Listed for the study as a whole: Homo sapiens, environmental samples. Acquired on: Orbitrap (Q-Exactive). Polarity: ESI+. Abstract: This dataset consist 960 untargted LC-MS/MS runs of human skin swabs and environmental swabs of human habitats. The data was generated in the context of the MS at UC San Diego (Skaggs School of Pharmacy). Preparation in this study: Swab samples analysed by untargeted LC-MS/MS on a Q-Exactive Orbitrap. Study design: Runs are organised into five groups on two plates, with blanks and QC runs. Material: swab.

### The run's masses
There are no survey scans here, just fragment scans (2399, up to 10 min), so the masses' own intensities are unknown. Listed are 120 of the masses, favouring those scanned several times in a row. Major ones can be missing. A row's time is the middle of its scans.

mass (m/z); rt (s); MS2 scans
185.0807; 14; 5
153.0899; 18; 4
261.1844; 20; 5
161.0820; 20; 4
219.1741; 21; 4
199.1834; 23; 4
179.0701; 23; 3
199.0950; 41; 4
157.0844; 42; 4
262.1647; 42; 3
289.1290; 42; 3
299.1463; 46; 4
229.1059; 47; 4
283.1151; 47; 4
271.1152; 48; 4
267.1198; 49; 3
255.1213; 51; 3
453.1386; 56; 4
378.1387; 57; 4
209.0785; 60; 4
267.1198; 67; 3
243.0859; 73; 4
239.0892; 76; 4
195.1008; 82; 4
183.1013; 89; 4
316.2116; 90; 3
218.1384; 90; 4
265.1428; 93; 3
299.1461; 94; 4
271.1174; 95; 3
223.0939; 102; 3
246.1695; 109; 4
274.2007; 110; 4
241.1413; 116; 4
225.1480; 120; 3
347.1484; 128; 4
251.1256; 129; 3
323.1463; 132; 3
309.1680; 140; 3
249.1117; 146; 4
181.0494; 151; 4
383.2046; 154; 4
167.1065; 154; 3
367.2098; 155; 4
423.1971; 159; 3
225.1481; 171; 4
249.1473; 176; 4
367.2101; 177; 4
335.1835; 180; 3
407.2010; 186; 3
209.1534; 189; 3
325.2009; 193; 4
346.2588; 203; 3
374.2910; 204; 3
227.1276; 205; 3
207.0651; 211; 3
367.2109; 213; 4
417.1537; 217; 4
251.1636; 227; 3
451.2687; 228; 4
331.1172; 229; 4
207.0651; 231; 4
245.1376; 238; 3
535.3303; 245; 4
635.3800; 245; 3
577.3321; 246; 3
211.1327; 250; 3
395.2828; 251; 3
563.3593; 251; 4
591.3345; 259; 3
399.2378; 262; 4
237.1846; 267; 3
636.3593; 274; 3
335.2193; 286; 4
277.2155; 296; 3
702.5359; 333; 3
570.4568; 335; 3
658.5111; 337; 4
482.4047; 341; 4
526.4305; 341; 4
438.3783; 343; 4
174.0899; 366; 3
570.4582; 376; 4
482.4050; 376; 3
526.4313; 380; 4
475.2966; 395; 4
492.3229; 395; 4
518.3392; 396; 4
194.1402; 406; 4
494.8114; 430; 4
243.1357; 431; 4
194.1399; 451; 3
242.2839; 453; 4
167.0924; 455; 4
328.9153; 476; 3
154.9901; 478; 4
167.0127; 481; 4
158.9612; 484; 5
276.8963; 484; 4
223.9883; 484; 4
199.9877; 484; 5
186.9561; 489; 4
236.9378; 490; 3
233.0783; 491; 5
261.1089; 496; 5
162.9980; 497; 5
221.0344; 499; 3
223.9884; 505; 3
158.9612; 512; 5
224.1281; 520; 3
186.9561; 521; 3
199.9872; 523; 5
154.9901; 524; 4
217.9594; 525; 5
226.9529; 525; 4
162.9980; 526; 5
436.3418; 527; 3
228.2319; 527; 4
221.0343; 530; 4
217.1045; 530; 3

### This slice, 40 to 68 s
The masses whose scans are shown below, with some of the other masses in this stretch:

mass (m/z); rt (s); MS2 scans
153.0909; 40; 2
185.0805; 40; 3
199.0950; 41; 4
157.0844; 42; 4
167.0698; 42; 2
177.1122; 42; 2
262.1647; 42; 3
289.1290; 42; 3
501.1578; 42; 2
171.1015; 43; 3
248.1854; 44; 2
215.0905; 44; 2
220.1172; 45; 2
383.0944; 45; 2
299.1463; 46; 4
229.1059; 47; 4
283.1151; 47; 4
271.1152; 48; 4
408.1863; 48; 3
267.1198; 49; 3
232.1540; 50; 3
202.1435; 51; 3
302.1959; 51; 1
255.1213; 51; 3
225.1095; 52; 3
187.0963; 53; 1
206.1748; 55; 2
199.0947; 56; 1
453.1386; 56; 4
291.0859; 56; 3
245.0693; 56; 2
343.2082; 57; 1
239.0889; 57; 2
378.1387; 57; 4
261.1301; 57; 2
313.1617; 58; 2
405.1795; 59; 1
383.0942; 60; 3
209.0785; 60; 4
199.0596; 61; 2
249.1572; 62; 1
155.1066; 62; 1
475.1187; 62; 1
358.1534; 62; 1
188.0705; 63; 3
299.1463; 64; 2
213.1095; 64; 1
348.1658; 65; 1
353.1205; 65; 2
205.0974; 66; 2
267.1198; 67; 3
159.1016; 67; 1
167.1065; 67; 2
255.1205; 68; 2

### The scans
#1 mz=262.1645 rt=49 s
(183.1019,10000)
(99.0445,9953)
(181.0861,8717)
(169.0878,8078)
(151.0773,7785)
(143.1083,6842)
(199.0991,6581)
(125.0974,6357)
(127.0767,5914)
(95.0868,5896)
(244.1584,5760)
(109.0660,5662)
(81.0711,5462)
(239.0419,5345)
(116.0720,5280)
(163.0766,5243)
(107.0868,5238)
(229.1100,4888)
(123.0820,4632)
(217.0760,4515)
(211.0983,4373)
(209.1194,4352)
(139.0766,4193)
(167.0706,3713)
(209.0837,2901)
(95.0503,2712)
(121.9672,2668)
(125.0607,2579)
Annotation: Best ion formula, uncertain: C12H24NO5+.

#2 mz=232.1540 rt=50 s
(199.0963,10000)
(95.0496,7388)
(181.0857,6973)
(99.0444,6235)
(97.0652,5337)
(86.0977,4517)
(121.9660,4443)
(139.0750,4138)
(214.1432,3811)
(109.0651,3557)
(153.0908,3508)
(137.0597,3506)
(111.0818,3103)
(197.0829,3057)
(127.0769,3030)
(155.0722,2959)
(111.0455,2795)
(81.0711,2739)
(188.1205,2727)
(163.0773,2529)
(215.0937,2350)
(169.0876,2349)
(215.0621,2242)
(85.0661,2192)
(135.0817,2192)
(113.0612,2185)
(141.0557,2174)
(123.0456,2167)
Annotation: Best ion formula, uncertain: C11H22NO4+.

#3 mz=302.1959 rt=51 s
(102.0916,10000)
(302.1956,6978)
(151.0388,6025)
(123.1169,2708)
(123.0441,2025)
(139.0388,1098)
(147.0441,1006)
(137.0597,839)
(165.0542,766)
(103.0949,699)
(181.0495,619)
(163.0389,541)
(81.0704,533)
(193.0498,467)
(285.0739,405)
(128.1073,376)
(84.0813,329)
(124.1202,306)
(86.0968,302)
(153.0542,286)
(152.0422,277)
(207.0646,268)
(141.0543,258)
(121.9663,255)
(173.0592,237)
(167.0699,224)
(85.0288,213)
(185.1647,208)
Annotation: [M+H]+ of C15H27NO5, probably CC1(C)CC(OC(=O)CCC(=O)O)CC(C)(C)N1CCO.
Assigned peaks:
- 81.0704 C6H9+
- 102.0916 C5H12NO+
- 123.0441 C7H7O2+
- 123.1169 C9H15+
- 137.0597 C8H9O2+
- 139.0388 C7H7O3+
- 147.0441 C9H7O2+
- 151.0388 C8H7O3+
- 163.0389 C9H7O3+
- 165.0542 C9H9O3+
- 302.1956 C15H28NO5+ (precursor)
Structure candidates for C15H27NO5 [M+H]+, most likely first:
- CC1(C)CC(OC(=O)CCC(=O)O)CC(C)(C)N1CCO, p=0.70
- not listed, p=0.30

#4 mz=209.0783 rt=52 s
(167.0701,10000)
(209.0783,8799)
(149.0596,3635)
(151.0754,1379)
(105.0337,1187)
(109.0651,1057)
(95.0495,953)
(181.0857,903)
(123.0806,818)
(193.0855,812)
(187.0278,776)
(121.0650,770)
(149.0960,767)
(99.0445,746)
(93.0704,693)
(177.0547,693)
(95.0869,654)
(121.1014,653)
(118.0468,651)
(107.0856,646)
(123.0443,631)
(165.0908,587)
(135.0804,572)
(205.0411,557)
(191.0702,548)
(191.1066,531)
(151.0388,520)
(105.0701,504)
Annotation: Best ion formula, uncertain: C9H14NaO4+. A better scan would help confirm this.
Assigned peaks:
- 93.0704 C7H9+
- 95.0495 C6H7O+
- 99.0445 C5H7O2+
- 105.0337 C7H5O+
- 105.0701 C8H9+
- 107.0856 C8H11+
- 109.0651 C7H9O+
- 121.0650 C8H9O+
- 123.0443 C7H7O2+
- 149.0596 C9H9O2+
- 151.0754 C9H11O2+
- 167.0701 C9H11O3+
- 209.0783 C9H14NaO4+ (precursor)

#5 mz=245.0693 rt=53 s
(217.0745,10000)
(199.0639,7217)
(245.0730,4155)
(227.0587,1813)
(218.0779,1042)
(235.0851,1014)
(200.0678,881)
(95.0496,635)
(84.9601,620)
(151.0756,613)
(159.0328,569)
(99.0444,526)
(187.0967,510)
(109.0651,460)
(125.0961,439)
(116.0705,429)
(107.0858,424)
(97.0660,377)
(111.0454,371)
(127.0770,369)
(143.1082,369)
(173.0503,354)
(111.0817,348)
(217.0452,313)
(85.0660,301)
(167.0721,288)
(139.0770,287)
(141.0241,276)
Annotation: Reads as metal adduct ion. A better scan would help confirm this.

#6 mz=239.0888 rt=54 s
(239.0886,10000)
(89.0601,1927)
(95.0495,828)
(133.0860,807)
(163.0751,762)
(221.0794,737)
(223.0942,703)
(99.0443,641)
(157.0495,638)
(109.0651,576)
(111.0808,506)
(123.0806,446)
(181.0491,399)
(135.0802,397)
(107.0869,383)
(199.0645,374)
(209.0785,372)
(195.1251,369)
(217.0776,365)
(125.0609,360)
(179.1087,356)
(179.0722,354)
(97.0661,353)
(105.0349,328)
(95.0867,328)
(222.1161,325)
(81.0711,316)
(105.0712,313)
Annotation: Best ion formula, uncertain: C10H16NaO5+. A better scan would help confirm this.

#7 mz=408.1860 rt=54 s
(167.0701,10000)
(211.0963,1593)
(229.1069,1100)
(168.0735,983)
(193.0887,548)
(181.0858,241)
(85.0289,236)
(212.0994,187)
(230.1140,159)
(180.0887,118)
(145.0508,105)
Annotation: Tentatively COc1cc(CC(O)CO)cc(OC)c1OC1OC(CO)C(O)C(O)C1O or a related isomer (C17H26O10, [M+NH4]+).
Assigned peaks:
- 167.0701 C9H11O3+
- 211.0963 C11H15O4+
- 229.1069 C11H17O5+

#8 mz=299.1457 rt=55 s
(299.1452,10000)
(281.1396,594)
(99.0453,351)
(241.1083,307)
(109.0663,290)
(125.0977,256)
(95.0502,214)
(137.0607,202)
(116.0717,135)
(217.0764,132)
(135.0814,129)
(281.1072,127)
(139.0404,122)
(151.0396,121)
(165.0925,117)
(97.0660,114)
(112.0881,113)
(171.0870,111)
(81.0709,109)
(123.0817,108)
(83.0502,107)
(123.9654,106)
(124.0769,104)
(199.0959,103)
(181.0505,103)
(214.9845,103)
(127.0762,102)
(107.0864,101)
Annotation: Best ion formula, uncertain: C13H24NaO6+. A better scan would help confirm this.

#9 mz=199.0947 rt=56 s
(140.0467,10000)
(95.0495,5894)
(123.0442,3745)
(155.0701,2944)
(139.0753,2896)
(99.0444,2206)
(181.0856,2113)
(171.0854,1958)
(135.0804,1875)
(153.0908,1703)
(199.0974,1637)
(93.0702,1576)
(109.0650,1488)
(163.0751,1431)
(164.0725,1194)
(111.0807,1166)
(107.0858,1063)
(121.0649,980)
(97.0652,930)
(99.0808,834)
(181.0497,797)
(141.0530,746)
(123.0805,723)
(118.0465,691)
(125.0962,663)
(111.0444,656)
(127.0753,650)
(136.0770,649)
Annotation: Low-mass fragments fit 155.0701 C8H11O3+, 127.0753 C7H11O2+, 123.0442 C7H7O2+, 121.0649 C8H9O+, 111.0807 C7H11O+, 109.0650 C7H9O+, 99.0808 C6H11O+.

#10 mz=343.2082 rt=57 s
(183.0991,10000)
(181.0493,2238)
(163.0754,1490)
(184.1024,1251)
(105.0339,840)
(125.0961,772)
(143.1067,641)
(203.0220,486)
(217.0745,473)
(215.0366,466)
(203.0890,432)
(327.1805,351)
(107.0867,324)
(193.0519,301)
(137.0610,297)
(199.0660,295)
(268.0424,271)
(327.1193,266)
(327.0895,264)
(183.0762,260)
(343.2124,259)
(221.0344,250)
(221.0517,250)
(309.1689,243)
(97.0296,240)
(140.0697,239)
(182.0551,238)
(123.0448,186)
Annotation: Best ion formula, uncertain: C16H32NaO6+.
Assigned peaks:
- 105.0339 C7H5O+
- 143.1067 C8H15O2+
- 163.0754 C10H11O2+
- 183.0991 C8H16NaO3+
- 203.0890 C7H16NaO5+
- 343.2124 C16H32NaO6+ (precursor)

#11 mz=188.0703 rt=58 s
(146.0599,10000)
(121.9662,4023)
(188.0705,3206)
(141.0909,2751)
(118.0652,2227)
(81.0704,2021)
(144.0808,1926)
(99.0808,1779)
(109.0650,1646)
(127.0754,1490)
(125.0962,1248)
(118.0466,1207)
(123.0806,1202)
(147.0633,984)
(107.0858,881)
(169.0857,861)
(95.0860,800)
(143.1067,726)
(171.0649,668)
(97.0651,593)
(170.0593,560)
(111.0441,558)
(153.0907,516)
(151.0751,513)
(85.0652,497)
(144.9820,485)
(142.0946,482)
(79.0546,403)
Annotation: Composition C11H10NO2+; not identified further.

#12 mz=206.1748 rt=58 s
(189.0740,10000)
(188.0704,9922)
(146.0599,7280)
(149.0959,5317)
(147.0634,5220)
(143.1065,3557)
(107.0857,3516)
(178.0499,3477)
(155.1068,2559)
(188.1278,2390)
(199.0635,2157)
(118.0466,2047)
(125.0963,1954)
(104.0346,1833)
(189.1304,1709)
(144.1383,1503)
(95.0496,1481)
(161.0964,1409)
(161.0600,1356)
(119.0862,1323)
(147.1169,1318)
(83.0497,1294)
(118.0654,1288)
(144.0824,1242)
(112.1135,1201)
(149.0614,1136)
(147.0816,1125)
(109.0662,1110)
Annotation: Best ion formula, uncertain: C10H24NO3+. Much of the strong signal is not assigned to this ion.

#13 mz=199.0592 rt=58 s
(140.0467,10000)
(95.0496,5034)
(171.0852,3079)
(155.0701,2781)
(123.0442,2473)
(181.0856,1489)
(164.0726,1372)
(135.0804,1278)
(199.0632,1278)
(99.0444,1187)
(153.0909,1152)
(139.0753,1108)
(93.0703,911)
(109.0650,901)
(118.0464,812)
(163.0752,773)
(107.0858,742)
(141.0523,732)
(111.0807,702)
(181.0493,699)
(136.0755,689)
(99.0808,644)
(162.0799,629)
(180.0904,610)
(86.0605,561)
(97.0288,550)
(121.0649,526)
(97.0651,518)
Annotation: Tentatively Syringic acid, COc1cc(C(=O)O)cc(OC)c1O or a related isomer (C9H10O5, [M+H]+). Class: Benzene and substituted derivatives.
Assigned peaks:
- 93.0703 C7H9+
- 95.0496 C6H7O+
- 97.0288 C5H5O2+
- 97.0651 C6H9O+
- 99.0444 C5H7O2+
- 99.0808 C6H11O+ (loss of C3O4)
- 109.0650 C7H9O+ (loss of C2H2O4)
- 111.0807 C7H11O+ (loss of C2O4)
- 121.0649 C8H9O+ (loss of CH2O4)
- 123.0442 C7H7O2+ (loss of C2H4O3)
- 140.0467 C7H8O3+•
- 155.0701 C8H11O3+ (loss of CO2)
- 181.0493 C9H9O4+ (loss of H2O)
Structure candidates for C9H10O5 [M+H]+, most likely first:
- Syringic acid, COc1cc(C(=O)O)cc(OC)c1O, p=0.33
- 3-Hydroxy-4,5-dimethoxybenzoic acid, COc1cc(C(=O)O)cc(O)c1OC, p=0.16
- not listed, p=0.51

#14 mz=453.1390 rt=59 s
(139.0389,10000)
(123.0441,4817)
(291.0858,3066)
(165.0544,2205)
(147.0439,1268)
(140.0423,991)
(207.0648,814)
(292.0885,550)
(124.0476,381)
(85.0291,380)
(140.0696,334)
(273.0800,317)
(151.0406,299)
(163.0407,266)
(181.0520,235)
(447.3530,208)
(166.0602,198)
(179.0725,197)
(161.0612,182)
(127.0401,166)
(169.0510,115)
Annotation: Tentatively Catechin 7-O-glucopyranoside, OCC1OC(Oc2cc(O)c3c(c2)OC(c2ccc(O)c(O)c2)C(O)C3)C(O)C(O)C1O or a related isomer (C21H24O11, [M+H]+).
Assigned peaks:
- 123.0441 C7H7O2+
- 139.0389 C7H7O3+
- 147.0439 C9H7O2+
- 165.0544 C9H9O3+
- 207.0648 C11H11O4+
- 291.0858 C15H15O6+

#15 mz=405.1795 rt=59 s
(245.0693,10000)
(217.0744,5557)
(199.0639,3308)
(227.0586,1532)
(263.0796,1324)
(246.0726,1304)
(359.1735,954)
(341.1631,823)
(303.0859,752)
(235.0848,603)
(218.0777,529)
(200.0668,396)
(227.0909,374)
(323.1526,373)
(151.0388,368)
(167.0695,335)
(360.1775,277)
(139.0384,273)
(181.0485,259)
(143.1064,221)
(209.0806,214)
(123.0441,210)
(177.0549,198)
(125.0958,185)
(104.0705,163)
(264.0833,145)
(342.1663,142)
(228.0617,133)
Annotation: Ranked ion formulas (unconfirmed): C16H29N4O6S+ 0.18.

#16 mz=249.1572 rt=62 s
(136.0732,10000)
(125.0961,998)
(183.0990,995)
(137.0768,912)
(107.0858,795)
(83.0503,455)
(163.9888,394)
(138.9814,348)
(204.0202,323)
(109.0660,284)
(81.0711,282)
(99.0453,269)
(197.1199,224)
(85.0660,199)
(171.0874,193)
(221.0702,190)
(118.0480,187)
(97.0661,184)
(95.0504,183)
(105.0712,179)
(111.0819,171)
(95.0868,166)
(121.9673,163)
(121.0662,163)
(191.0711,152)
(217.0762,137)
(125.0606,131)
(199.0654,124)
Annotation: Best ion formula, uncertain: C12H22N2NaO2+. Another ion of the same compound would help confirm this.
Assigned peaks:
- 107.0858 C8H11+
- 136.0732 C6H11NNaO+

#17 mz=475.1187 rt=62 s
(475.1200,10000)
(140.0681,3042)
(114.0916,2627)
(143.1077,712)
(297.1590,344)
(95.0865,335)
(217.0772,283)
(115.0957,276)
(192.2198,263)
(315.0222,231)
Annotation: Best ion formula, uncertain: C21H24NaO11+. Another ion of the same compound would help confirm this.

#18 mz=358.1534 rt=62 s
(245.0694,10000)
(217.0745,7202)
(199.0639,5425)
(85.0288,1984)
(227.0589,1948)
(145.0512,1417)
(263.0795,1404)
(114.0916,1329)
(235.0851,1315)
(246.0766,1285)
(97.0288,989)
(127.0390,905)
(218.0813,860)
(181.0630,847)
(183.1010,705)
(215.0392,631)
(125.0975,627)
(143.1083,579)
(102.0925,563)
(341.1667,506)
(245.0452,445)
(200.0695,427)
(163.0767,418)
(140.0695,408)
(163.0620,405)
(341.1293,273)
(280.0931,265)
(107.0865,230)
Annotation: Low-mass fragments fit 127.0390 C6H7O3+, 114.0916 C6H12NO+, 97.0288 C5H5O2+, 85.0288 C4H5O2+.

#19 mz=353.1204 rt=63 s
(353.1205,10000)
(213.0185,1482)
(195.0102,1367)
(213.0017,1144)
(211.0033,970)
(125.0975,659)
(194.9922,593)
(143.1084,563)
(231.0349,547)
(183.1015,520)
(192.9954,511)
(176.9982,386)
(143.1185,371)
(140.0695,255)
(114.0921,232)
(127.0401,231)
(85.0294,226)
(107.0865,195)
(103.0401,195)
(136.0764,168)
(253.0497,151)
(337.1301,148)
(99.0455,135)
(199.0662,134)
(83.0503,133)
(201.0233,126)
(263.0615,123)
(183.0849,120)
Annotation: Best ion formula, uncertain: C15H22NaO8+. A better scan would help confirm this.

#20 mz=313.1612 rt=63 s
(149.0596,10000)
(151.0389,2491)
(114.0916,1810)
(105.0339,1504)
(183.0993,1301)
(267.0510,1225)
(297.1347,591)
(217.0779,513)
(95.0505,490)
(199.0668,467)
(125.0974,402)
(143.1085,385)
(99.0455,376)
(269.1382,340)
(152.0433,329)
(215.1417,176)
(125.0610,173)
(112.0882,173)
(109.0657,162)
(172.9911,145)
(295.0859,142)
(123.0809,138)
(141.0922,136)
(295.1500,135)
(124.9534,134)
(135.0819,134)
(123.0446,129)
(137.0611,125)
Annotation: Low-mass fragments fit 114.0916 C6H12NO+.

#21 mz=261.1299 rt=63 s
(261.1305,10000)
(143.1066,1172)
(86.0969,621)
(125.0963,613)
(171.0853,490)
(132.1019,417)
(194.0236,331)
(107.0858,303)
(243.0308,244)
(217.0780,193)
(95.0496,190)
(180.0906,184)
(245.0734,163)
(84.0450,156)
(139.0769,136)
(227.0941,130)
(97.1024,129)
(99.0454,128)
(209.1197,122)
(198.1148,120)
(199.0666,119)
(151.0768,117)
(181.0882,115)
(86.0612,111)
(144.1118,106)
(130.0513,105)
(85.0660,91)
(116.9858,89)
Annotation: Low-mass fragments fit 107.0858 C8H11+, 95.0496 C6H7O+.

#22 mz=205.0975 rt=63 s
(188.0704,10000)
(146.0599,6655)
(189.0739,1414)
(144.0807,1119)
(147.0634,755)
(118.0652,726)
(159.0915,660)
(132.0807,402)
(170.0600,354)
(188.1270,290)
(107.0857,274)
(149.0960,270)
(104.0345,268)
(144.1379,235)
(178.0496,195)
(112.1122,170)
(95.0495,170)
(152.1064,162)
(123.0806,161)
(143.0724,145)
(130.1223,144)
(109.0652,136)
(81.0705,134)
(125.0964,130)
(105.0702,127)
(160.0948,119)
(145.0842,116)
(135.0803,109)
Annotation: Putatively Tryptophan (C11H12N2O2, [M+H]+): NC(Cc1c[nH]c2ccccc12)C(=O)O Alternative with the same formula: O=C(O)CNCc1c[nH]c2ccccc12.
Assigned peaks:
- 118.0652 C8H8N+ (loss of C3H5NO2)
- 132.0807 C9H10N+ (loss of C2H3NO2)
- 144.0807 C10H10N+ (loss of CH3NO2)
- 146.0599 C9H8NO+ (loss of C2H5NO)
- 159.0915 C10H11N2+ (loss of CH2O2)
- 170.0600 C11H8NO+ (loss of H2O + NH3)
- 188.0704 C11H10NO2+ (loss of NH3)

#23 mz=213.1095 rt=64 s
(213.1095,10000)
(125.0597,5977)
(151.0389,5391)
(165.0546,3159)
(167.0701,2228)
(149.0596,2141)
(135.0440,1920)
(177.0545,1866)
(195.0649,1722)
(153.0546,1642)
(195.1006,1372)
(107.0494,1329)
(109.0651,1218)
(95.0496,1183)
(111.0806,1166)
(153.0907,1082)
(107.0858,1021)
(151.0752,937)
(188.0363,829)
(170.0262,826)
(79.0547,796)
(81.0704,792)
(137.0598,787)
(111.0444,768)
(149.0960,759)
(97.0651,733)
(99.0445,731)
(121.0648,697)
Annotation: Best ion formula, uncertain: C9H18NaO4+. This spectrum alone may not be enough to confirm it.

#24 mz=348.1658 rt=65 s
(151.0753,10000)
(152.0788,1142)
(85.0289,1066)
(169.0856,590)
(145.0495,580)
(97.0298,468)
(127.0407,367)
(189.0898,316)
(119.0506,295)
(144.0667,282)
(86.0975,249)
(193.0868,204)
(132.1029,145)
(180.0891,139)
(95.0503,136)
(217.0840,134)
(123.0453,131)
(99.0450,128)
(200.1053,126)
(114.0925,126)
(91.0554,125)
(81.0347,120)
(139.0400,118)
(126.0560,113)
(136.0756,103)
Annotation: Best ion formula, uncertain: C15H26NO8+. A better scan would help confirm this.
Assigned peaks:
- 85.0289 C4H5O2+
- 145.0495 C6H9O4+
- 151.0753 C9H11O2+
- 169.0856 C9H13O3+

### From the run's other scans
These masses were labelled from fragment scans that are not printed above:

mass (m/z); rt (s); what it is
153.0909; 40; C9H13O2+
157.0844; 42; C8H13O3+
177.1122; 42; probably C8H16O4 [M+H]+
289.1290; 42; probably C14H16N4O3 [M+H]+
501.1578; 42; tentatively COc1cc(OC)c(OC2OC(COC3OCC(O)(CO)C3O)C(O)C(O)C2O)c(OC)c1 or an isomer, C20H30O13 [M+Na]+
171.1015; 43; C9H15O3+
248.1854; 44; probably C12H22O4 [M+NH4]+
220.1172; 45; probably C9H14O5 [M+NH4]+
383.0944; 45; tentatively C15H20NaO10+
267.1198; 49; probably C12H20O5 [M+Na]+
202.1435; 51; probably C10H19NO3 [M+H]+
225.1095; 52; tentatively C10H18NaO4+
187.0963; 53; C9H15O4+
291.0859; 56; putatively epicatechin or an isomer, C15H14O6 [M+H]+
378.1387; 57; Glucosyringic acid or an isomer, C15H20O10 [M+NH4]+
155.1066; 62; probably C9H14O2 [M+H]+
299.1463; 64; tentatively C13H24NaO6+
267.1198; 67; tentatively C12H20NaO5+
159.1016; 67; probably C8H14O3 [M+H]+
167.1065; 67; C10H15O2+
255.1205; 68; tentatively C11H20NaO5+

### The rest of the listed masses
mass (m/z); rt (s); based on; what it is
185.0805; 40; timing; probably [M+H-H2O]+ of the molecule that gives 220.1172 (C9H14O5)
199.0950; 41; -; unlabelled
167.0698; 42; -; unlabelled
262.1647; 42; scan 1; tentatively C12H24NO5+
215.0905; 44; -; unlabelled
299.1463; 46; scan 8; tentatively C13H24NaO6+
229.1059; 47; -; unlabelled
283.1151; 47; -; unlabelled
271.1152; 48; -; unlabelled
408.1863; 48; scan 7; tentatively COc1cc(CC(O)CO)cc(OC)c1OC1OC(CO)C(O)C(O)C1O or an isomer, C17H26O10 [M+NH4]+
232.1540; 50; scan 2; tentatively C11H22NO4+
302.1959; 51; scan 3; likely CC1(C)CC(OC(=O)CCC(=O)O)CC(C)(C)N1CCO, C15H27NO5 [M+H]+, usually a lab contaminant
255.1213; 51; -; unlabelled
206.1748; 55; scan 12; tentatively C10H24NO3+ (the spectrum may be mixed)
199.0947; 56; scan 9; unlabelled
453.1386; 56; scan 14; tentatively Catechin 7-O-glucopyranoside or an isomer, C21H24O11 [M+H]+
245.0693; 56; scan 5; probably a metal adduct ion
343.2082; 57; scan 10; tentatively C16H32NaO6+
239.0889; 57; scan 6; tentatively C10H16NaO5+
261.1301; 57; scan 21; unlabelled
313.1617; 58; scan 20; unlabelled
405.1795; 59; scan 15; unlabelled
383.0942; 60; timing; probably [M+Na]+ of the molecule that gives 378.1387 (Glucosyringic acid or an isomer)
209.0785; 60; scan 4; tentatively C9H14NaO4+
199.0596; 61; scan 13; tentatively Syringic acid or an isomer, C9H10O5 [M+H]+
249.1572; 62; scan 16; tentatively C12H22N2NaO2+
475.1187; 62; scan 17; tentatively C21H24NaO11+
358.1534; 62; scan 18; unlabelled
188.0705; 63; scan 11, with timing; probably [M+H-NH3]+ of the molecule that gives 205.0974 (putatively Tryptophan or an isomer)
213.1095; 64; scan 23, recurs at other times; tentatively C9H18NaO4+ (perhaps background, or a peak's tail)
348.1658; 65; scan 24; tentatively C15H26NO8+
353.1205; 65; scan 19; tentatively C15H22NaO8+
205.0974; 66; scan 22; putatively Tryptophan or an isomer, C11H12N2O2 [M+H]+

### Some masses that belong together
- At 45 s, 2 masses probably come from one molecule, C9H14O5: 220.1172 [M+NH4]+ and 185.0805 [M+H-H2O]+.
- At 57 s, 2 masses probably come from one molecule, Glucosyringic acid or an isomer (C15H20O10): 378.1387 [M+NH4]+ and 383.0942 [M+Na]+.
- At 66 s, 2 masses probably come from one molecule, putatively Tryptophan or an isomer (C11H12N2O2): 205.0974 [M+H]+ and 188.0705 [M+H-NH3]+.